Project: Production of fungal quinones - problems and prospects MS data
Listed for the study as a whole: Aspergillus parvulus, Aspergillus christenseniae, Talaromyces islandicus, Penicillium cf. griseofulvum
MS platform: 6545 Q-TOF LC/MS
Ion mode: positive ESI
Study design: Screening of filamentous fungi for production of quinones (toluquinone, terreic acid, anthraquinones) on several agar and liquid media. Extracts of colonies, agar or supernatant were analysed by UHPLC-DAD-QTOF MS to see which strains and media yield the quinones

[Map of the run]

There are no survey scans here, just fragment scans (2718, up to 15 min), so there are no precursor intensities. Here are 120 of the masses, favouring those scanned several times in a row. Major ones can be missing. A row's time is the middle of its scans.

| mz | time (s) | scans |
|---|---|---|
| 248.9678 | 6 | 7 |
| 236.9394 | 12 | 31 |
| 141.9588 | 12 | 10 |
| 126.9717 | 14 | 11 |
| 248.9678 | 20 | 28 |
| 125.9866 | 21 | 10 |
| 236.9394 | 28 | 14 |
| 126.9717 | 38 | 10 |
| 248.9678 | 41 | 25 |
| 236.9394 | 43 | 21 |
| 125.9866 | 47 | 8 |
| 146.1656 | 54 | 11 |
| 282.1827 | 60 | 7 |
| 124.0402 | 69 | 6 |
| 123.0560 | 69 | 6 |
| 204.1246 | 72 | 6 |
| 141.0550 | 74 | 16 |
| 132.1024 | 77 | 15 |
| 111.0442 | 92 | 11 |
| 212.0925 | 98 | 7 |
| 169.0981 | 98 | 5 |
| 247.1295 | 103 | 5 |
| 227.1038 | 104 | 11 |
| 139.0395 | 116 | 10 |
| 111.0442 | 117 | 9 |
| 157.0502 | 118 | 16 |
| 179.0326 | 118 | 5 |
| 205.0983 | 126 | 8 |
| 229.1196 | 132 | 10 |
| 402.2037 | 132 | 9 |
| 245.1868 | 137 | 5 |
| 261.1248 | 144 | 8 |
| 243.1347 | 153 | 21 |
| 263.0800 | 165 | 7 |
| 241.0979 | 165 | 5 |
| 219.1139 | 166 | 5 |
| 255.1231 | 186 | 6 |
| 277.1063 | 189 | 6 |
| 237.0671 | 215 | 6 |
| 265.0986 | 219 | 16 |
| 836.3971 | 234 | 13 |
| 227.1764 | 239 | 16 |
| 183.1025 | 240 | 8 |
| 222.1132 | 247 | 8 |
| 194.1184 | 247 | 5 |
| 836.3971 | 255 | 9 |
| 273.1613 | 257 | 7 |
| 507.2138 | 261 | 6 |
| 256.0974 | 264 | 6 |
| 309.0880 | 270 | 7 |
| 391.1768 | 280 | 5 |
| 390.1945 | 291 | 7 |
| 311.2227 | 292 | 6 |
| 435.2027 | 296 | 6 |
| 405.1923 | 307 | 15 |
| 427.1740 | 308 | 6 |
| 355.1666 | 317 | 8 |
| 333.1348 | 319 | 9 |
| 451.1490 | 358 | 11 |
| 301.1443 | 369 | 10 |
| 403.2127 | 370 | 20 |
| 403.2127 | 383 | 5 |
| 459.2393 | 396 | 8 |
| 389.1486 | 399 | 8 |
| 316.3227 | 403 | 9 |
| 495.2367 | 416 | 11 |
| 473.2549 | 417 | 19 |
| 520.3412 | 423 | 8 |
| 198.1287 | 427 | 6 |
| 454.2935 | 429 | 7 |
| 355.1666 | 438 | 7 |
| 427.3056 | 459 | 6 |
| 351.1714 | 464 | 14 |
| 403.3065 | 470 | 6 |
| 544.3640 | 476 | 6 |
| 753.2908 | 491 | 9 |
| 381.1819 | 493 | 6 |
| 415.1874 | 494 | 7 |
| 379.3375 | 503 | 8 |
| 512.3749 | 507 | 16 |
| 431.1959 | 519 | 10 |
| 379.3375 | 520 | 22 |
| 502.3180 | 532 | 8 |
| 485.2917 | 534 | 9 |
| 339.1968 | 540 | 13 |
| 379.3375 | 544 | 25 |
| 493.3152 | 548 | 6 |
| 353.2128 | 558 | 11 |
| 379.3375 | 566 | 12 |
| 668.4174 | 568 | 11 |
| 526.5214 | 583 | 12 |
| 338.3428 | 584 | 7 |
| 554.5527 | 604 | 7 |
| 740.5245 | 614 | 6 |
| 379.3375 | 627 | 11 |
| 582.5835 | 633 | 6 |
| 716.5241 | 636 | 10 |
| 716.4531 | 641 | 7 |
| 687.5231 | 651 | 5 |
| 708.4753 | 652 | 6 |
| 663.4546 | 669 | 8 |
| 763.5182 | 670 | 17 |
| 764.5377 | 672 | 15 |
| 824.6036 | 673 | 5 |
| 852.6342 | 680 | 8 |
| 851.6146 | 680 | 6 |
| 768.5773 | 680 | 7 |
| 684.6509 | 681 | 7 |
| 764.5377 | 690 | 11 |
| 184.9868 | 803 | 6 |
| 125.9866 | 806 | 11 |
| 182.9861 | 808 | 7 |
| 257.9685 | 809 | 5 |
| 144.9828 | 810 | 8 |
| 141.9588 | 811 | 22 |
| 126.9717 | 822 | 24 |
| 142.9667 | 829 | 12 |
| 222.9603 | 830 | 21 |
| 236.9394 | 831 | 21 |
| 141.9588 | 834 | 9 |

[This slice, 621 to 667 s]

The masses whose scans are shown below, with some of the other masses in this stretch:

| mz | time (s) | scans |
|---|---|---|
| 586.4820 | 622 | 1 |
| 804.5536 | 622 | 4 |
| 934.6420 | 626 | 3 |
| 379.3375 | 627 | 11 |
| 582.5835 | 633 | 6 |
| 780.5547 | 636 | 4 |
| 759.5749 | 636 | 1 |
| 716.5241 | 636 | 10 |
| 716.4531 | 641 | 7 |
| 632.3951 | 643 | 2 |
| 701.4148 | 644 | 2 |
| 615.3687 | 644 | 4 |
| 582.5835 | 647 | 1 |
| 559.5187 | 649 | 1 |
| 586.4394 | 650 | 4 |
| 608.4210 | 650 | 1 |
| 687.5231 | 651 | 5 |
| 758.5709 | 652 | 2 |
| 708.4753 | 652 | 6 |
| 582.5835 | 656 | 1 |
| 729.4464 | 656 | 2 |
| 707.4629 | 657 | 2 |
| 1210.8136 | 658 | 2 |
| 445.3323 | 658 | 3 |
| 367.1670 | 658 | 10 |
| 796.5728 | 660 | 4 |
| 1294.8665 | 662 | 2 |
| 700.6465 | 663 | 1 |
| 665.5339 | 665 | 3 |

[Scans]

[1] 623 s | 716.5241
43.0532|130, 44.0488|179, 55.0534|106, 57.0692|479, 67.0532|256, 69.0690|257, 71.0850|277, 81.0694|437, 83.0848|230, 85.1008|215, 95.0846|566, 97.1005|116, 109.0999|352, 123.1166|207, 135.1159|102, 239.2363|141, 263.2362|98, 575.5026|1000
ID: Lipid: PE 34:2 (C39H74NO8P, [M+H]+).
Fragment ions:
575.5026 C37H67O4+
263.2362 C18H31O+
239.2363 C16H31O+
135.1159 C10H15+
123.1166 C9H15+
109.0999 C8H13+
97.1005 C7H13+
95.0846 C7H11+
85.1008 C6H13+
83.0848 C6H11+
81.0694 C6H9+
71.0850 C5H11+
69.0690 C5H9+
67.0532 C5H7+
57.0692 C4H9+
55.0534 C4H7+
44.0488 C2H6N+
43.0532 C3H7+

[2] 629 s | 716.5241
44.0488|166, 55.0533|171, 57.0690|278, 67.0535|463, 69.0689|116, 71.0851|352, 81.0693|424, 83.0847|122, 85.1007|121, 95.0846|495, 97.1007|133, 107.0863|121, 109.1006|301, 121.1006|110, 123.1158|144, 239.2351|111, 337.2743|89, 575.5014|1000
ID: phosphatidylethanolamine; PE 34:2; C39H74NO8P; [M+H]+.
Fragment ions:
575.5014 C37H67O4+
337.2743 C21H37O3+
239.2351 C16H31O+
123.1158 C9H15+
121.1006 C9H13+
109.1006 C8H13+
97.1007 C7H13+
95.0846 C7H11+
85.1007 C6H13+
83.0847 C6H11+
81.0693 C6H9+
71.0851 C5H11+
69.0689 C5H9+
67.0535 C5H7+
57.0690 C4H9+
55.0533 C4H7+
44.0488 C2H6N+

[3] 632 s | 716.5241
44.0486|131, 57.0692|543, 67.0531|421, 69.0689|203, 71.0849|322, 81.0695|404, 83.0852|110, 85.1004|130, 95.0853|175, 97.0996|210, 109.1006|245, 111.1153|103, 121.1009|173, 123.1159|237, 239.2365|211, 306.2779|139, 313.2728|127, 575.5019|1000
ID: Fragments are those of a phosphatidylethanolamine. Mass fits PE 34:2, C39H74NO8P, as [M+H]+.
Fragment ions:
575.5019 C37H67O4+
313.2728 C19H37O3+
306.2779 C20H36NO+
239.2365 C16H31O+
123.1159 C9H15+
121.1009 C9H13+
111.1153 C8H15+
109.1006 C8H13+
95.0853 C7H11+
85.1004 C6H13+
83.0852 C6H11+
81.0695 C6H9+
71.0849 C5H11+
69.0689 C5H9+
67.0531 C5H7+
57.0692 C4H9+
44.0486 C2H6N+

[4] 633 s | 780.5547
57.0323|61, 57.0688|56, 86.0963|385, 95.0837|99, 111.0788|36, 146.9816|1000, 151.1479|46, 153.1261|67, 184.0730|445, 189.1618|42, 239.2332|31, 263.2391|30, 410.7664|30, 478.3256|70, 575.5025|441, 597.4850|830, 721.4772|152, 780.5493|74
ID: Likely formula C42H80NO8P ([M+Na]+, ion C42H80NNaO8P+). Estimated probability 0.96. Class: Glycerophospholipids.
Fragment ions:
780.5493 C42H80NNaO8P+ precursor
721.4772 C39H71NaO8P+ (loss of C3H9N)
153.1261 C10H17O+
151.1479 C11H19+
146.9816 C2H5NaO4P+
86.0963 C5H12N+
57.0688 C4H9+
57.0323 C3H5O+

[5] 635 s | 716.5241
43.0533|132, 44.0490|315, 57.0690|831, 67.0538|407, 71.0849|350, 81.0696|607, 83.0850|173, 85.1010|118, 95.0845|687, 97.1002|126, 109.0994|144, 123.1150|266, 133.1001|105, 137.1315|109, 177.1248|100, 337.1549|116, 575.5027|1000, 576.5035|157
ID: [M+H]+ of PE 34:2, C39H74NO8P (rule-based lipid annotation).
Fragment ions:
575.5027 C37H67O4+
337.1549 C18H26O4P+
137.1315 C10H17+
133.1001 C10H13+
97.1002 C7H13+
95.0845 C7H11+
85.1010 C6H13+
83.0850 C6H11+
81.0696 C6H9+
71.0849 C5H11+
67.0538 C5H7+
57.0690 C4H9+
44.0490 C2H6N+
43.0533 C3H7+

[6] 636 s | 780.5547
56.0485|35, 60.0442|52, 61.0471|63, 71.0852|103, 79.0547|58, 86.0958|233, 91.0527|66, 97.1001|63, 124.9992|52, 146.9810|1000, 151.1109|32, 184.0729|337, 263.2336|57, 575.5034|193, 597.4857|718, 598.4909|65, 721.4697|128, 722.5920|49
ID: Likely formula C42H80NO8P ([M+Na]+, ion C42H80NNaO8P+). Estimated probability 0.95. Class: Glycerophospholipids.
Fragment ions:
575.5034 C37H67O4+
263.2336 C16H32NaO+
146.9810 C2H5NaO4P+
97.1001 C7H13+
86.0958 C5H12N+
79.0547 C6H7+
71.0852 C5H11+
60.0442 C2H6NO+

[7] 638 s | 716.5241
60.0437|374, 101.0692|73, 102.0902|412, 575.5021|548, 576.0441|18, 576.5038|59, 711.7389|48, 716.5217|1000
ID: Lipid: PE 34:2 (C39H74NO8P, [M+H]+).
Fragment ions:
716.5217 C39H75NO8P+ precursor
575.5021 C37H67O4+
102.0902 C5H12NO+
60.0437 C2H6NO+

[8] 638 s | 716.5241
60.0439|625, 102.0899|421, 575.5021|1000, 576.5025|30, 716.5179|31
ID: Fragments are those of a phosphatidylethanolamine. Mass fits PE 34:2, C39H74NO8P, as [M+H]+.
Fragment ions:
716.5179 C39H75NO8P+ precursor
575.5021 C37H67O4+
102.0899 C5H12NO+
60.0439 C2H6NO+

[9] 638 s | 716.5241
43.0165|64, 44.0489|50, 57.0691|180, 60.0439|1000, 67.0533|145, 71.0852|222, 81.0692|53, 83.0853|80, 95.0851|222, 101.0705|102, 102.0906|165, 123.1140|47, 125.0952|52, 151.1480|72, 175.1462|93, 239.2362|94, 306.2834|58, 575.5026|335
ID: phosphatidylethanolamine; PE 34:2; C39H74NO8P; [M+H]+.
Fragment ions:
575.5026 C37H67O4+
239.2362 C16H31O+
151.1480 C11H19+
125.0952 C8H13O+
102.0906 C5H12NO+
95.0851 C7H11+
83.0853 C6H11+
81.0692 C6H9+
71.0852 C5H11+
67.0533 C5H7+
60.0439 C2H6NO+
57.0691 C4H9+
44.0489 C2H6N+

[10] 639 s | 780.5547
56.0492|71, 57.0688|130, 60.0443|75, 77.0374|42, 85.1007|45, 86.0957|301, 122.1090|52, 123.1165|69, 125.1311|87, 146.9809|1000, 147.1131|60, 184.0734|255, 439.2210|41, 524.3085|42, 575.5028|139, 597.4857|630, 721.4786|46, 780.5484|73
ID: Likely formula C42H80NO8P ([M+Na]+, ion C42H80NNaO8P+). Estimated probability 0.94. Class: Glycerophospholipids.
Fragment ions:
780.5484 C42H80NNaO8P+ precursor
721.4786 C39H71NaO8P+ (loss of C3H9N)
524.3085 C26H48NNaO6P+
439.2210 C21H37NaO6P+
146.9809 C2H5NaO4P+
125.1311 C9H17+
123.1165 C9H15+
86.0957 C5H12N+
85.1007 C6H13+
77.0374 C6H5+
60.0443 C2H6NO+
57.0688 C4H9+
56.0492 C3H6N+

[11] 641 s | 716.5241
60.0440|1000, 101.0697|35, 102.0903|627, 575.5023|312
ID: Lipid: PE 34:2 (C39H74NO8P, [M+H]+).
Fragment ions:
575.5023 C37H67O4+
102.0903 C5H12NO+
60.0440 C2H6NO+

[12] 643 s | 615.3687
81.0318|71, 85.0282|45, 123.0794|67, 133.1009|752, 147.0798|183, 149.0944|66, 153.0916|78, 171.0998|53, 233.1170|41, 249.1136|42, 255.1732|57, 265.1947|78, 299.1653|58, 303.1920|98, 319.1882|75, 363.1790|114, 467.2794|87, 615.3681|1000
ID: Fragments with one fitting formula: 133.1009 C10H13+, 85.0282 C4H5O2+.

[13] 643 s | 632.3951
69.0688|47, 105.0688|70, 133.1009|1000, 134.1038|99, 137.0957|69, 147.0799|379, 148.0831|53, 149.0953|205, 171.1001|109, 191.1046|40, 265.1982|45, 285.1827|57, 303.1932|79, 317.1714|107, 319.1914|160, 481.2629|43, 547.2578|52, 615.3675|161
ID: Candidate ion formulas, none certain: C34H54N3O8+ 0.13. Fragments with one fitting formula: 133.1009 C10H13+.

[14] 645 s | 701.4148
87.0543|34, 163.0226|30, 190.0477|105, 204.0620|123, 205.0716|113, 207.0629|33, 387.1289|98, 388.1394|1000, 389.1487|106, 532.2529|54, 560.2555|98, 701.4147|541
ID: Candidate ion formulas, none certain: C40H58N2NaO7+ 0.11; C37H57N4O9+ 0.09.

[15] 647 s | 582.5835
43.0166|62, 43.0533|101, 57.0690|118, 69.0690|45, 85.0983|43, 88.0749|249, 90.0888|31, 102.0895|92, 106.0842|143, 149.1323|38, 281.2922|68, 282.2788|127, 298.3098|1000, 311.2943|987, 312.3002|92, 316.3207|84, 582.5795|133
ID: Ion formula C37H76NO3+; adduct and structure open. Estimated probability 0.98.
Fragment ions:
582.5795 C37H76NO3+ precursor
316.3207 C19H42NO2+
311.2943 C20H39O2+
298.3098 C19H40NO+
282.2788 C18H36NO+
69.0690 C5H9+
57.0690 C4H9+
43.0533 C3H7+
43.0166 C2H3O+

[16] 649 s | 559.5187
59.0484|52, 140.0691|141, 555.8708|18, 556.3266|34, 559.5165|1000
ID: Likely formula C34H68N2O2 ([M+Na]+, ion C34H68N2NaO2+). Another ion of the same compound would help confirm this. Estimated probability 0.88.
Fragment ions:
559.5165 C34H68N2NaO2+ precursor
140.0691 C7H10NO2+
59.0484 C3H7O+

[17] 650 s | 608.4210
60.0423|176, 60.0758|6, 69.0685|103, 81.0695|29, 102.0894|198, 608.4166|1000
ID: Tentative composition C36H60NNaO3P+. Another ion of the same compound would help confirm this.

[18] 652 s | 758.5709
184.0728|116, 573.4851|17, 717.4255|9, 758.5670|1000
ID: Likely formula C42H80NO8P ([M+H]+, ion C42H81NO8P+). Estimated probability 0.93. Class: Glycerophospholipids.
Fragment ions:
758.5670 C42H81NO8P+ precursor
573.4851 C37H65O4+
184.0728 C5H15NO4P+

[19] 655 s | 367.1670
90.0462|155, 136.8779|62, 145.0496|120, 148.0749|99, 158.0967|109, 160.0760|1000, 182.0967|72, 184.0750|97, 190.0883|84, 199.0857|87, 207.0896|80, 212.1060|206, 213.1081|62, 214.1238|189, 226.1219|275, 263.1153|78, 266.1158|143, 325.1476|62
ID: Likely formula C21H22N2O4 ([M+H]+, ion C21H23N2O4+). Estimated probability 0.91.
Fragment ions:
266.1158 C17H16NO2+
263.1153 C17H15N2O+
226.1219 C15H16NO+
212.1060 C14H14NO+
207.0896 C14H11N2+
199.0857 C12H11N2O+
184.0750 C12H10NO+
182.0967 C13H12N+
160.0760 C10H10NO+
158.0967 C11H12N+
148.0749 C9H10NO+
145.0496 C6H9O4+
90.0462 C7H6+•

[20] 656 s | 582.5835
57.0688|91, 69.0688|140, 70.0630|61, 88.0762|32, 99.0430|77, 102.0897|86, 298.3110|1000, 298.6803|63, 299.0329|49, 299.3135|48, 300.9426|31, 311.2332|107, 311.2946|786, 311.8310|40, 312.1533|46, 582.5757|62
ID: Ion formula C37H76NO3+; adduct and structure open. A better scan would help confirm this. Estimated probability 0.92.
Fragment ions:
582.5757 C37H76NO3+ precursor
311.2946 C20H39O2+
298.3110 C19H40NO+
99.0430 C5H7O2+
69.0688 C5H9+
57.0688 C4H9+

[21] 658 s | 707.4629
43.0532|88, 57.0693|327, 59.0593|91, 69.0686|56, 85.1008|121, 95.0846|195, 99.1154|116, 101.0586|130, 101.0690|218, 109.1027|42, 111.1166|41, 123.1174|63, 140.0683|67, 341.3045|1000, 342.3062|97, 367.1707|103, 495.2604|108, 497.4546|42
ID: Fragments with one fitting formula: 123.1174 C9H15+, 99.1154 C7H15+, 95.0846 C7H11+, 85.1008 C6H13+, 69.0686 C5H9+, 59.0593 C2H7N2+, 57.0693 C4H9+, 43.0532 C3H7+.

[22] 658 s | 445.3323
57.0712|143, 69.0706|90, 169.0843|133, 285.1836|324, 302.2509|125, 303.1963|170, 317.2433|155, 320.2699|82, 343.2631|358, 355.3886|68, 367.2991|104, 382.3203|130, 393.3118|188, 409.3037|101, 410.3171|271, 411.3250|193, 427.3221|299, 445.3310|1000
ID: Ion formula C28H45O4+; adduct and structure open. Estimated probability 0.91. Class: Steroids and steroid derivatives.
Fragment ions:
445.3310 C28H45O4+ precursor
427.3221 C28H43O3+ (loss of H2O)
410.3171 C28H42O2+•
382.3203 C27H42O+•
367.2991 C26H39O+ (loss of C2H6O3)
343.2631 C23H35O2+
320.2699 C21H36O2+•
303.1963 C19H27O3+
285.1836 C19H25O2+
169.0843 C9H13O3+
69.0706 C5H9+

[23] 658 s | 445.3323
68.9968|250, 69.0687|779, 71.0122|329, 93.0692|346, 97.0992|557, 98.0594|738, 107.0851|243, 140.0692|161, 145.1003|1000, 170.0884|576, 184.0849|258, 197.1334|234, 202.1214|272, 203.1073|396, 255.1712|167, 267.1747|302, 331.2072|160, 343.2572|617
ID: Tentative composition C28H45O4+.

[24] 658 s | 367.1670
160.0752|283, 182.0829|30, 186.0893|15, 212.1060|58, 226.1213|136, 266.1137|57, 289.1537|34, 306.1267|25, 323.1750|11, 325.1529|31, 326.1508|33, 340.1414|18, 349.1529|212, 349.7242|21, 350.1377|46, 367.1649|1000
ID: Likely formula C21H22N2O4 ([M+H]+, ion C21H23N2O4+). Estimated probability 0.93. Class: Isoindoles and derivatives.
Structure candidates for C21H22N2O4 [M+H]+, most likely first:
Speradine a, CC(=O)C1=C(O)C2C3C4C(=O)N(C)c5cccc(c54)CC3C(C)(C)N2C1=O: 22%
something else: 78%
Fragment ions:
367.1649 C21H23N2O4+ precursor
350.1377 C21H20NO4+ (loss of NH3)
349.1529 C21H21N2O3+ (loss of H2O)
326.1508 C20H22O4+•
325.1529 C19H21N2O3+ (loss of C2H2O)
226.1213 C15H16NO+
212.1060 C14H14NO+
186.0893 C12H12NO+
182.0829 C12H10N2+•
160.0752 C10H10NO+

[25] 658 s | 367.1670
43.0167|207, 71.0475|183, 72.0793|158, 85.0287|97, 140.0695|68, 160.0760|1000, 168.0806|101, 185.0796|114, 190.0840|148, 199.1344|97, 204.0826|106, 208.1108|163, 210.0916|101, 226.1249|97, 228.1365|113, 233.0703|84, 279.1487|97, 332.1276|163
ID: Likely formula C21H22N2O4 ([M+H]+, ion C21H23N2O4+). Estimated probability 0.88.
Structure candidates for C21H22N2O4 [M+H]+, most likely first:
Speradine a, CC(=O)C1=C(O)C2C3C4C(=O)N(C)c5cccc(c54)CC3C(C)(C)N2C1=O: 40%
something else: 60%
Fragment ions:
332.1276 C21H18NO3+ (loss of H2O + NH3)
279.1487 C18H19N2O+ (loss of C3H4O3)
233.0703 C15H9N2O+
228.1365 C15H18NO+
210.0916 C14H12NO+
208.1108 C15H14N+
185.0796 C9H13O4+
168.0806 C12H10N+
160.0760 C10H10NO+
140.0695 C7H10NO2+
85.0287 C4H5O2+
43.0167 C2H3O+

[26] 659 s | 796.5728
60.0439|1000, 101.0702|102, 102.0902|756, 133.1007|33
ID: Fragments with one fitting formula: 101.0702 C4H9N2O+, 60.0439 C2H6NO+.

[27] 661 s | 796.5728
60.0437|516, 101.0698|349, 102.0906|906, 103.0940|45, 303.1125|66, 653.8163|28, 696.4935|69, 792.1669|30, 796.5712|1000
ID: Fragments with one fitting formula: 101.0698 C4H9N2O+, 60.0437 C2H6NO+.

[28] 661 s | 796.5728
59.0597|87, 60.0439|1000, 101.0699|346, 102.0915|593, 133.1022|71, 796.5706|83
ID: Fragments with one fitting formula: 102.0915 C5H12NO+, 101.0699 C4H9N2O+, 60.0439 C2H6NO+, 59.0597 C2H7N2+.

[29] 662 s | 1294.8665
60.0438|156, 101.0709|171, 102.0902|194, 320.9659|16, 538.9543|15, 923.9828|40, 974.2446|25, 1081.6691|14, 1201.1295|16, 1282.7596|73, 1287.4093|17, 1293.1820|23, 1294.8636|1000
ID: Fragments with one fitting formula: 101.0709 C4H9N2O+, 60.0438 C2H6NO+.

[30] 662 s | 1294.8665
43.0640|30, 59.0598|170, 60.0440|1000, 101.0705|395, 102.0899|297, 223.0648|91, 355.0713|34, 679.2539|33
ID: Fragments with one fitting formula: 101.0705 C4H9N2O+, 60.0440 C2H6NO+, 59.0598 C2H7N2+.

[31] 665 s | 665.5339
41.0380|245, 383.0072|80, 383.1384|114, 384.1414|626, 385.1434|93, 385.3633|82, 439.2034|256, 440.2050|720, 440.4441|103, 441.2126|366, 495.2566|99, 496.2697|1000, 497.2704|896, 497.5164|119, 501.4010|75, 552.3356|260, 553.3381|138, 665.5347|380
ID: Fragments with one fitting formula: 41.0380 C3H5+.

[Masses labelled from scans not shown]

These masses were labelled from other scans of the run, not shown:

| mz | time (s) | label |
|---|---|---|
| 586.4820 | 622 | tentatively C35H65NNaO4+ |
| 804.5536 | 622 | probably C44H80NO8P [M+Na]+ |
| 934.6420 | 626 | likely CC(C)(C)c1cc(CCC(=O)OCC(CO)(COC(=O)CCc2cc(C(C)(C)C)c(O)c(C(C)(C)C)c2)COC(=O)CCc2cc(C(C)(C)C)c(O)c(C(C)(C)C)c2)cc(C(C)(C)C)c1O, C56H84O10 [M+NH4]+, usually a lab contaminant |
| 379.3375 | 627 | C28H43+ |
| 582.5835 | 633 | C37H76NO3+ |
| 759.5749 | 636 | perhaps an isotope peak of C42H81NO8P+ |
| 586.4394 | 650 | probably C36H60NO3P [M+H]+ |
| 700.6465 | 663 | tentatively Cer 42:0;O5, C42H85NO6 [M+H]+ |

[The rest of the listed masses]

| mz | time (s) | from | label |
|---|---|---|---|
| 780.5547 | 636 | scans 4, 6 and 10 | probably C42H80NO8P [M+Na]+ |
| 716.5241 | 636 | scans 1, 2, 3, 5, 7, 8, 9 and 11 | PE 34:2, C39H74NO8P [M+H]+ |
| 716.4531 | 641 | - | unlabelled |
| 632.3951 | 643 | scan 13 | unlabelled |
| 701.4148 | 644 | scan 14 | unlabelled |
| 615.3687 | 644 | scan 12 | unlabelled |
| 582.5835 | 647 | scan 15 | C37H76NO3+ |
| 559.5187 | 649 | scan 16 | probably C34H68N2O2 [M+Na]+ |
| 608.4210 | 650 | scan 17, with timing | probably [M+Na]+ of the molecule that gives 586.4394 (C36H60NO3P) |
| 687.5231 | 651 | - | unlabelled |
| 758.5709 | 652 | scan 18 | probably C42H80NO8P [M+H]+ |
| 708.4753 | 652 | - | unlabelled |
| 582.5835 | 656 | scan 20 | probably C37H76NO3+ |
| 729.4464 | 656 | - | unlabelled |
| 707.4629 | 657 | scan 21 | unlabelled |
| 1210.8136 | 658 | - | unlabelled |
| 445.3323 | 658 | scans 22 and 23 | C28H45O4+ |
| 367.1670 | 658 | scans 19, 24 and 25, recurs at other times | probably C21H22N2O4 [M+H]+ (perhaps background, or a peak's tail) |
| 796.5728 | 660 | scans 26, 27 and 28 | unlabelled |
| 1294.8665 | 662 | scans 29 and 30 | unlabelled |
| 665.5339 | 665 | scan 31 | unlabelled |

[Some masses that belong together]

- At 650 s, 2 masses probably come from one molecule, C36H60NO3P: 586.4394 [M+H]+ and 608.4210 [M+Na]+.